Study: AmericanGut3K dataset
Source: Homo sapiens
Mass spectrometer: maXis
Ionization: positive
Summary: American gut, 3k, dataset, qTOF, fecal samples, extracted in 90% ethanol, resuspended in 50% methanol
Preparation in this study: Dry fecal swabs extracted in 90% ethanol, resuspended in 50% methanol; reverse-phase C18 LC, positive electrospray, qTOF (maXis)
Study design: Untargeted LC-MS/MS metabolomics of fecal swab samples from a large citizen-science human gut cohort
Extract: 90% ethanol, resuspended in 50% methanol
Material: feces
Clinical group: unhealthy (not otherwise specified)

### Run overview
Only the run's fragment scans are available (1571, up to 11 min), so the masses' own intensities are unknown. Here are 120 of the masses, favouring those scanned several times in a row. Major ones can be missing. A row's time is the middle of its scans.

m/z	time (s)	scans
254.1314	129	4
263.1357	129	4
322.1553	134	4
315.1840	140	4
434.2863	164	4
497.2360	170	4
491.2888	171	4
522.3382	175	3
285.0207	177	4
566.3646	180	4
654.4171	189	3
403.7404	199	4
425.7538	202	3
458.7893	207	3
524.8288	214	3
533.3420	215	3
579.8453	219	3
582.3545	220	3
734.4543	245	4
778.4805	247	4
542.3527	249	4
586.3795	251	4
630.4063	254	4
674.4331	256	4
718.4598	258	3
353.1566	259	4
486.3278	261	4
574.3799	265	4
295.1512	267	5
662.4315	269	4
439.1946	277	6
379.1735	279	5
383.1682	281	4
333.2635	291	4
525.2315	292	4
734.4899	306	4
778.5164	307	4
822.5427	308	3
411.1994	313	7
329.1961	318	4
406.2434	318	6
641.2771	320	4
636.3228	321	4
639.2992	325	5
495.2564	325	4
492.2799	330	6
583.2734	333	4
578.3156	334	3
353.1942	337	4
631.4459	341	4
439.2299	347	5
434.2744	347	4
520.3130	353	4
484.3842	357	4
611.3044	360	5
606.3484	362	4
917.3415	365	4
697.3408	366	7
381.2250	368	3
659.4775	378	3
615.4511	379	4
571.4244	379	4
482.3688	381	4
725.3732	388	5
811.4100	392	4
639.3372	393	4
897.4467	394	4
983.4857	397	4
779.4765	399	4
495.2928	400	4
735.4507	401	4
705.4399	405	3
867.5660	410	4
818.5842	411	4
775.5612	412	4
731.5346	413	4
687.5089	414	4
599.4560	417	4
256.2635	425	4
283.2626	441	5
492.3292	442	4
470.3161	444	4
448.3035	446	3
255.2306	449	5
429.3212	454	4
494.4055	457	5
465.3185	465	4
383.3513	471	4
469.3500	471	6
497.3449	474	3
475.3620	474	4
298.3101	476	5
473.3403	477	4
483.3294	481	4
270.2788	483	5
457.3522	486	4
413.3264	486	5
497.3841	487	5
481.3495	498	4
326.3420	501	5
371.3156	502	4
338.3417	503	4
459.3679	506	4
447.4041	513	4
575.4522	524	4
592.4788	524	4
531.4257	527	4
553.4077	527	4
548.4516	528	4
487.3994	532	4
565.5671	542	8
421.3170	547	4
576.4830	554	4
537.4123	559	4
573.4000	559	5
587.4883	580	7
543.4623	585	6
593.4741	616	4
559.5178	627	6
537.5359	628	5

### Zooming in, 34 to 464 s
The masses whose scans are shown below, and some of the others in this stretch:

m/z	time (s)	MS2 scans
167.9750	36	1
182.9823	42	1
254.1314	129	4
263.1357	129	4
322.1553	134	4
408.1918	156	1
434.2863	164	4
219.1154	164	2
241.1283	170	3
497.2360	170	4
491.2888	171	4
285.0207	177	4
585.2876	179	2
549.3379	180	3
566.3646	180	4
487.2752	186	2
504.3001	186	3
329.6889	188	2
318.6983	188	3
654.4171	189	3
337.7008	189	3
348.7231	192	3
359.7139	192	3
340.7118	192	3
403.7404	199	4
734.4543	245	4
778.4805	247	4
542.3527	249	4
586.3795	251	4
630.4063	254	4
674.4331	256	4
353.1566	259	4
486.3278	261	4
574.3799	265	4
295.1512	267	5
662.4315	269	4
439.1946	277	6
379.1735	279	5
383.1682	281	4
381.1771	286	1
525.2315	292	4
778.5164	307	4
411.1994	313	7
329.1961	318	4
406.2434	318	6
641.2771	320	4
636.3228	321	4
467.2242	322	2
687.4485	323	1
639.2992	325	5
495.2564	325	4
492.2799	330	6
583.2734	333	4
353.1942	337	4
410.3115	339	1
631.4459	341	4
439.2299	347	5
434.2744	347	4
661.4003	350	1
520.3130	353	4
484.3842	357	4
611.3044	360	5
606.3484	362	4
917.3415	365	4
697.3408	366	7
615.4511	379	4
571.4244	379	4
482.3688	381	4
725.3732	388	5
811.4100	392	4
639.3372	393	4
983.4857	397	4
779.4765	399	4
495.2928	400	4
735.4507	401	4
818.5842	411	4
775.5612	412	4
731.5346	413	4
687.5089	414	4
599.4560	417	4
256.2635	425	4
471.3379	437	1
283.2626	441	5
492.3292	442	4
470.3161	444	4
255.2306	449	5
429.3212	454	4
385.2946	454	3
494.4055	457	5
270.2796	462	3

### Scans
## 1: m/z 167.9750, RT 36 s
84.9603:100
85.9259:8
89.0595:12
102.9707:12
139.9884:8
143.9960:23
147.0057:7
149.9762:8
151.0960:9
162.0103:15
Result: Reads as inorganic or metal-containing ion.

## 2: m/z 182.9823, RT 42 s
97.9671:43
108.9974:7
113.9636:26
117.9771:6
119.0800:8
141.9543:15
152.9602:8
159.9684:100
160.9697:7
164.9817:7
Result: Reads as inorganic or metal-containing ion.

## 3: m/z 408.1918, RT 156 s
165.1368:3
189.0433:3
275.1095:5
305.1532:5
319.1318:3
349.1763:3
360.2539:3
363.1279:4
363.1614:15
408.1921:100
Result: Level 4: C20H26FN3O5 | [M+H]+.
Peaks: 408.1921 C20H27FN3O5+ precursor; 349.1763 C18H25N2O5+ (C2H2FN lost); 305.1532 C18H22FO3+; 275.1095 C19H14FN+•

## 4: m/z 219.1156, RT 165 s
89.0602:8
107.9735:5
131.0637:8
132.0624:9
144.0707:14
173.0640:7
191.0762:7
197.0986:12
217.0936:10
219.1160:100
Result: Fragments with one fitting formula: 89.0602 C4H9O2+. Possible markers: 89.0602 (polyethylene glycol unit).

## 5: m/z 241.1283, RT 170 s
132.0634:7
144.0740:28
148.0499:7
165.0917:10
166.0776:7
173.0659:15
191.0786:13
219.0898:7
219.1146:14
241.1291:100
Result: Losses from the precursor: C5H8 to 173.0659. Fragments with one fitting formula: 165.0917 C10H13O2+.

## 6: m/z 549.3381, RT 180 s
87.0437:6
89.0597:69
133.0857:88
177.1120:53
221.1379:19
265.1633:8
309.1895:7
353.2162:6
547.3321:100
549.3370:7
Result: Fragments with one fitting formula: 89.0597 C4H9O2+, 87.0437 C4H7O2+. Possible markers: 89.0597 (polyethylene glycol unit).

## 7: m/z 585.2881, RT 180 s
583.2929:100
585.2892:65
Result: Ion formula probably C24H50KO13+. A better scan would help confirm this. Some main peaks are unassigned, so the spectrum may be mixed.

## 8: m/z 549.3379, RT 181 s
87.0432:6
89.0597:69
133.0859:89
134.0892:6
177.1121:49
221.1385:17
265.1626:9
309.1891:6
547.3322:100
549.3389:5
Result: Fragments with one fitting formula: 89.0597 C4H9O2+, 87.0432 C4H7O2+. Possible markers: 89.0597 (polyethylene glycol unit).

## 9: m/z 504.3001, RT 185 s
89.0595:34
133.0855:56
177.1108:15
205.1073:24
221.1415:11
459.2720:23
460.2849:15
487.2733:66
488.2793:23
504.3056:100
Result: Losses from the precursor: NH3 to 487.2733. Fragments with one fitting formula: 89.0595 C4H9O2+. Possible markers: 89.0595 (polyethylene glycol unit).

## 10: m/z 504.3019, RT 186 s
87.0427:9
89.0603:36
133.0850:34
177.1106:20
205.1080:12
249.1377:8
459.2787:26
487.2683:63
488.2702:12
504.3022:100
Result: Ion formula probably C21H46NO12+. A better scan would help confirm this.
Peaks: 504.3022 C21H46NO12+ precursor; 459.2787 C20H43O11+ (CH3NO lost); 205.1080 C12H15NO2+•; 89.0603 C4H9O2+

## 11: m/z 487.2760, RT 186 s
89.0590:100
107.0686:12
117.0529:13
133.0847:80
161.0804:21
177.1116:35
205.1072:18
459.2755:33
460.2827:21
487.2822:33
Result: Ion formula probably C21H43O12+.
Ranked candidates for C21H42O12 [M+H]+: O=C(O)CCOCCOCCOCCOCCOCCOCCOCCOCCOCCO: 0.09; C1COCCOCOCCOCCOCCOCOCCOCCOCOCCOCCO1: 0.05; COC(=O)COCCOCCOCCOCCOCCOCCOCCOCCOCCO: 0.03; other: 0.83
Peaks: 205.1072 C9H17O5+; 161.0804 C7H13O4+; 89.0590 C4H9O2+

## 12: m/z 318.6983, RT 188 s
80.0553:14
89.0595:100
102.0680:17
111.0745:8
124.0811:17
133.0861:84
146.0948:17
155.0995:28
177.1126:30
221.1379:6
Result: Fragments with one fitting formula: 89.0595 C4H9O2+. Possible markers: 89.0595 (polyethylene glycol unit).

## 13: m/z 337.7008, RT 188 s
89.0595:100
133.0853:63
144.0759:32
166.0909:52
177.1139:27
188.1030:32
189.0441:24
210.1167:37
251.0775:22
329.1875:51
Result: Fragments with one fitting formula: 89.0595 C4H9O2+. Possible markers: 89.0595 (polyethylene glycol unit).

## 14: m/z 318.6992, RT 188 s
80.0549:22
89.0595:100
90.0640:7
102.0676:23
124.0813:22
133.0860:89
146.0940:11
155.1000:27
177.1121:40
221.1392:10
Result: Fragments with one fitting formula: 89.0595 C4H9O2+. Possible markers: 89.0595 (polyethylene glycol unit).

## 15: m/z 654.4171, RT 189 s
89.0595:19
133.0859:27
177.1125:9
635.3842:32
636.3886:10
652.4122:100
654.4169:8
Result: Tentatively HO-PEG14-OH, OCCOCCOCCOCCOCCOCCOCCOCCOCCOCCOCCOCCOCCOCCO (C28H58O15, [M+NH4]+). The selected precursor is its M+2 isotope peak.

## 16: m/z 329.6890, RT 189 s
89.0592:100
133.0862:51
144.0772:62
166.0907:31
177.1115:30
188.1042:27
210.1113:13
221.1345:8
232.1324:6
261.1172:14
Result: Fragments with one fitting formula: 89.0592 C4H9O2+. Possible markers: 89.0592 (polyethylene glycol unit).

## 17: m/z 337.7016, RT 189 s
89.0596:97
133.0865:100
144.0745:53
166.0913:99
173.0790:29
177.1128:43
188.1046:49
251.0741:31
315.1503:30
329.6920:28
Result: Fragments with one fitting formula: 89.0596 C4H9O2+. Possible markers: 89.0596 (polyethylene glycol unit).

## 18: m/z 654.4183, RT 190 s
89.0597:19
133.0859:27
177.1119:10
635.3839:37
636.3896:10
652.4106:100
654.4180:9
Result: Likely HO-PEG14-OH, OCCOCCOCCOCCOCCOCCOCCOCCOCCOCCOCCOCCOCCOCCO (C28H58O15, [M+NH4]+). The selected precursor is its M+2 isotope peak.

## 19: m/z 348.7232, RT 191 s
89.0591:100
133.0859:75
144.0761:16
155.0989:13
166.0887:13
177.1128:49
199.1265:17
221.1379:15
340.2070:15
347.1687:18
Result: Fragments with one fitting formula: 144.0761 C5H10N3O2+, 89.0591 C4H9O2+. Possible markers: 89.0591 (polyethylene glycol unit).

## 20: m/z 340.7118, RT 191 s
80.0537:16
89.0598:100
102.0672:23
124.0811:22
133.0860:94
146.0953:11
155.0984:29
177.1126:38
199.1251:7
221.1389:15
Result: Fragments with one fitting formula: 89.0598 C4H9O2+. Possible markers: 89.0598 (polyethylene glycol unit).

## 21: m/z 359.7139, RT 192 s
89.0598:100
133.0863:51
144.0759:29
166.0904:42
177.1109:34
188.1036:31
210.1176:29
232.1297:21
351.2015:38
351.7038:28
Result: Fragments with one fitting formula: 144.0759 C5H10N3O2+, 89.0598 C4H9O2+. Possible markers: 89.0598 (polyethylene glycol unit).

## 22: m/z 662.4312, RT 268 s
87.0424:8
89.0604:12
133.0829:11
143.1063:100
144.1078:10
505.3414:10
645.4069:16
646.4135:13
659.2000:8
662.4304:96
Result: Composition C30H64NO14+; not identified further.
Peaks: 662.4304 C30H64NO14+ precursor; 645.4069 C30H61O14+ (NH3 lost); 143.1063 C8H15O2+; 89.0604 C4H9O2+

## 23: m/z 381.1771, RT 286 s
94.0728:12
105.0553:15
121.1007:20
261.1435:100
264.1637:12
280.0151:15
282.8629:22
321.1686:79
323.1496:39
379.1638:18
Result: Fragments with one fitting formula: 121.1007 C9H13+, 105.0553 C4H9O3+.

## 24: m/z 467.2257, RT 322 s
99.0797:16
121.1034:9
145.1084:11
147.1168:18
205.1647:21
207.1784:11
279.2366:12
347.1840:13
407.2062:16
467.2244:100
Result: Fragments with one fitting formula: 147.1168 C11H15+.

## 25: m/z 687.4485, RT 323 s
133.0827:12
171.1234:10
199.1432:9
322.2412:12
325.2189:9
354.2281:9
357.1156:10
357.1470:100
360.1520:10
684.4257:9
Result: No confident match or formula.

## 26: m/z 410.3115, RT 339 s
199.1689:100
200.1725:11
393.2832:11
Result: Likely formula C20H40O7 ([M+NH4]+, ion C20H44NO7+). Class: Fatty Acyls.
Ranked candidates for C20H40O7 [M+NH4]+: CCCCCCCCCC(=O)OCCOCCOCCOCCOCCO: 0.41; other: 0.59
Peaks: 393.2832 C20H41O7+ (NH3 lost); 199.1689 C12H23O2+

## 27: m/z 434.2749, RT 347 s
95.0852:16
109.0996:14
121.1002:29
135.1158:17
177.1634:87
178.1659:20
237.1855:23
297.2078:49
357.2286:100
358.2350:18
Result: Composition C21H40NO8+; not identified further. Class: Carboxylic acids and derivatives.
Peaks: 357.2286 C19H33O6+ (C2H7NO2 lost); 297.2078 C20H27NO+•; 237.1855 C15H25O2+; 177.1634 C13H21+; 135.1158 C10H15+; 121.1002 C9H13+; 95.0852 C7H11+

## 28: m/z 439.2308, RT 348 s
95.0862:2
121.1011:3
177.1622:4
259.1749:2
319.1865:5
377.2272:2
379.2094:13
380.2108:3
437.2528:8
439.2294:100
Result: Likely formula C21H36O8 ([M+Na]+, ion C21H36NaO8+). Class: Carboxylic acids and derivatives.
Peaks: 439.2294 C21H36NaO8+ precursor; 379.2094 C19H32NaO6+ (C2H4O2 lost); 377.2272 C20H34NaO5+ (CH2O3 lost); 319.1865 C17H28NaO4+; 121.1011 C9H13+; 95.0862 C7H11+

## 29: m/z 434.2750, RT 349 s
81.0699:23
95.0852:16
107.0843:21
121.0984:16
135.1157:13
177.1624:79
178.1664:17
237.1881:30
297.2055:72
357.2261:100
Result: Appears at about the same time as scan 28, and the two masses fit one molecule, C21H36O8, as [M+Na]+ there and [M+NH4]+ here. So this ion is probably C21H40NO8+.
Ranked candidates for C21H36O8 [M+NH4]+: [7-acetyloxy-4,4-bis(3-acetyloxypropyl)heptyl] acetate, CC(=O)OCCCC(CCCOC(C)=O)(CCCOC(C)=O)CCCOC(C)=O: 0.07; [(2S,3S,4R)-2,3,4-triacetyloxytridecyl] acetate, CCCCCCCCCC(OC(C)=O)C(OC(C)=O)C(COC(C)=O)OC(C)=O: 0.05; other: 0.88
Peaks: 357.2261 C19H33O6+ (C2H7NO2 lost); 297.2055 C17H29O4+; 177.1624 C13H21+; 135.1157 C10H15+; 107.0843 C8H11+; 95.0852 C7H11+; 81.0699 C6H9+

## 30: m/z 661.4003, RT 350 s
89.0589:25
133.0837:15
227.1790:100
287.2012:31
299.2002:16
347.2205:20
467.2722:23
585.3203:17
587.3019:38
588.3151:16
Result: Fragments with one fitting formula: 89.0589 C4H9O2+. Possible markers: 89.0589 (polyethylene glycol unit).

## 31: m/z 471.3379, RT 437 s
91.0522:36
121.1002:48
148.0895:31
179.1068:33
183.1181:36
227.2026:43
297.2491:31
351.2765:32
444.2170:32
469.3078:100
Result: Fragments with one fitting formula: 121.1002 C9H13+.

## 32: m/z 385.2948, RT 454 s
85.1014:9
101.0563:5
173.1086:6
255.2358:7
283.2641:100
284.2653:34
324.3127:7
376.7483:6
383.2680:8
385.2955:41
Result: Ion formula probably C22H41O5+.
Peaks: 385.2955 C22H41O5+ precursor; 283.2641 C18H35O2+; 85.1014 C6H13+

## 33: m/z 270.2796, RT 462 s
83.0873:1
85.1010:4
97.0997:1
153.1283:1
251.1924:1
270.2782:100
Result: Composition C17H36NO+; not identified further.
Peaks: 270.2782 C17H36NO+ precursor; 85.1010 C6H13+

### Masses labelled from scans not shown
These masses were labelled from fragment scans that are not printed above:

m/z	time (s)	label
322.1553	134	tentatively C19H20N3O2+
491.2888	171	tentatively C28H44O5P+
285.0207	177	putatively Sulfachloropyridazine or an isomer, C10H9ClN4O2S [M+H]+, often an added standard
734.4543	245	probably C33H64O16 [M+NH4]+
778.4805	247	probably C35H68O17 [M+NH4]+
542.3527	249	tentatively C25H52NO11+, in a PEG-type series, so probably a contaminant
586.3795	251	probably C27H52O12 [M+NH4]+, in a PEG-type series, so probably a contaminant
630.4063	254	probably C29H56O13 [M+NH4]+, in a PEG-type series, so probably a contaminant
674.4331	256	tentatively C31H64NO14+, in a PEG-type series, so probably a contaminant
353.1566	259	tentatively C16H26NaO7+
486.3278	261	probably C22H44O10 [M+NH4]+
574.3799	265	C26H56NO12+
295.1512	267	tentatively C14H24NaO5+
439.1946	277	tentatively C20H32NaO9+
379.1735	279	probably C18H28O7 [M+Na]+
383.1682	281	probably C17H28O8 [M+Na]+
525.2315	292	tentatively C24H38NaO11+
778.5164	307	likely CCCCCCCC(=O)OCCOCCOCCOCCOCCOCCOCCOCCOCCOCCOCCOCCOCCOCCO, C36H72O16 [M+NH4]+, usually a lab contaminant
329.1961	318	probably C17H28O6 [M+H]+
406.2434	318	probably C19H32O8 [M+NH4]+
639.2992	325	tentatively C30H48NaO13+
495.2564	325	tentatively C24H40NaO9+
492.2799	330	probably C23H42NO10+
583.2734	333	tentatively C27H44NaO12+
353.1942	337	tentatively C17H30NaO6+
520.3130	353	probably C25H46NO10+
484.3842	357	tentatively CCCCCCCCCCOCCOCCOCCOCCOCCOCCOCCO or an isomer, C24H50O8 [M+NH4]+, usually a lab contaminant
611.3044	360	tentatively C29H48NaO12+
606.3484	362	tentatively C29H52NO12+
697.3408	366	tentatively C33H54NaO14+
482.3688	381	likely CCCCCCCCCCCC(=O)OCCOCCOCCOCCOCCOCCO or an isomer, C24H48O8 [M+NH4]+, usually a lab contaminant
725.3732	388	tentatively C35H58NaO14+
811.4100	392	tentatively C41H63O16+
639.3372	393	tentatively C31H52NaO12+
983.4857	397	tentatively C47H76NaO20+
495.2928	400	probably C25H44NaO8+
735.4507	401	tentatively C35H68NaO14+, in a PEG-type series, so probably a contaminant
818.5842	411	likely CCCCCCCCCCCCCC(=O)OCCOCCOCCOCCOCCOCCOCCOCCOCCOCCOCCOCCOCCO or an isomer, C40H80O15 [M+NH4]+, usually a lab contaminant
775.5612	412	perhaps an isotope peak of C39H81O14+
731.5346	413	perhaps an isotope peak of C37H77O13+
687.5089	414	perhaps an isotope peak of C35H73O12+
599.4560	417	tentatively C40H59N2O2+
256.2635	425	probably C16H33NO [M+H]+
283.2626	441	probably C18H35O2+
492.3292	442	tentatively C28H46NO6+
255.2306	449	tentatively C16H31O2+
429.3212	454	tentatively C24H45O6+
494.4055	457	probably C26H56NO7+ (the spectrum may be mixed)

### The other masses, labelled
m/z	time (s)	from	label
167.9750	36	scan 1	probably an inorganic or metal-containing ion
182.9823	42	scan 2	probably an inorganic or metal-containing ion
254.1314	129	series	probably an ethoxylated polymer, one of a series with steps of C2H4O
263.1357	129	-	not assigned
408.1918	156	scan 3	probably C20H26FN3O5 [M+H]+
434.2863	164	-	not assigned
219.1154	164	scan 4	not assigned
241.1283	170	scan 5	not assigned
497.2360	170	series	probably an ethoxylated polymer, one of a series with steps of C2H4O
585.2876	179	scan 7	tentatively C24H50KO13+ (the spectrum may be mixed), in a PEG-type series, so probably a contaminant
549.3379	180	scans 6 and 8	not assigned
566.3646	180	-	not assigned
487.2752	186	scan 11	tentatively C21H43O12+
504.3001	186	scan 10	tentatively C21H46NO12+
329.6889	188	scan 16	not assigned
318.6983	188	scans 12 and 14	not assigned
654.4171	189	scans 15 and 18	perhaps an isotope peak of C28H62NO15+
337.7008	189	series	probably an ethoxylated polymer, one of a series with steps of C2H4O
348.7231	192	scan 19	not assigned
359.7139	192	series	probably an ethoxylated polymer, one of a series with steps of C2H4O
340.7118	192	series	probably an ethoxylated polymer, one of a series with steps of C2H4O
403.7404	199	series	probably an ethoxylated polymer, one of a series with steps of C2H4O
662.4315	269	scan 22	C30H64NO14+
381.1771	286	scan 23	not assigned
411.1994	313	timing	probably [M+Na]+ of the molecule that gives 406.2434 (C19H32O8)
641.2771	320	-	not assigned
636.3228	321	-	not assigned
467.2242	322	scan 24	not assigned
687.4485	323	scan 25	not assigned
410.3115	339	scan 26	probably C20H40O7 [M+NH4]+
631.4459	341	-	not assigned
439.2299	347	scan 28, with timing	probably [M+Na]+ of the molecule that gives 434.2744 (C21H36O8)
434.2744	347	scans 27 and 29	probably C21H36O8 [M+NH4]+
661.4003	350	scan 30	not assigned
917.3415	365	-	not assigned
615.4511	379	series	probably an ethoxylated polymer, one of a series with steps of C2H4O
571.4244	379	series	probably an ethoxylated polymer, one of a series with steps of C2H4O
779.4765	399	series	probably an ethoxylated polymer, one of a series with steps of C2H4O
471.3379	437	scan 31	not assigned
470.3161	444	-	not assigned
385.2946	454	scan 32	tentatively C22H41O5+
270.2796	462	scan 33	C17H36NO+

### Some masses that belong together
- At 318 s, 2 masses probably come from one molecule, C19H32O8: 406.2434 [M+NH4]+ and 411.1994 [M+Na]+.
- At 347 s, 2 masses probably come from one molecule, C21H36O8: 434.2744 [M+NH4]+ and 439.2299 [M+Na]+.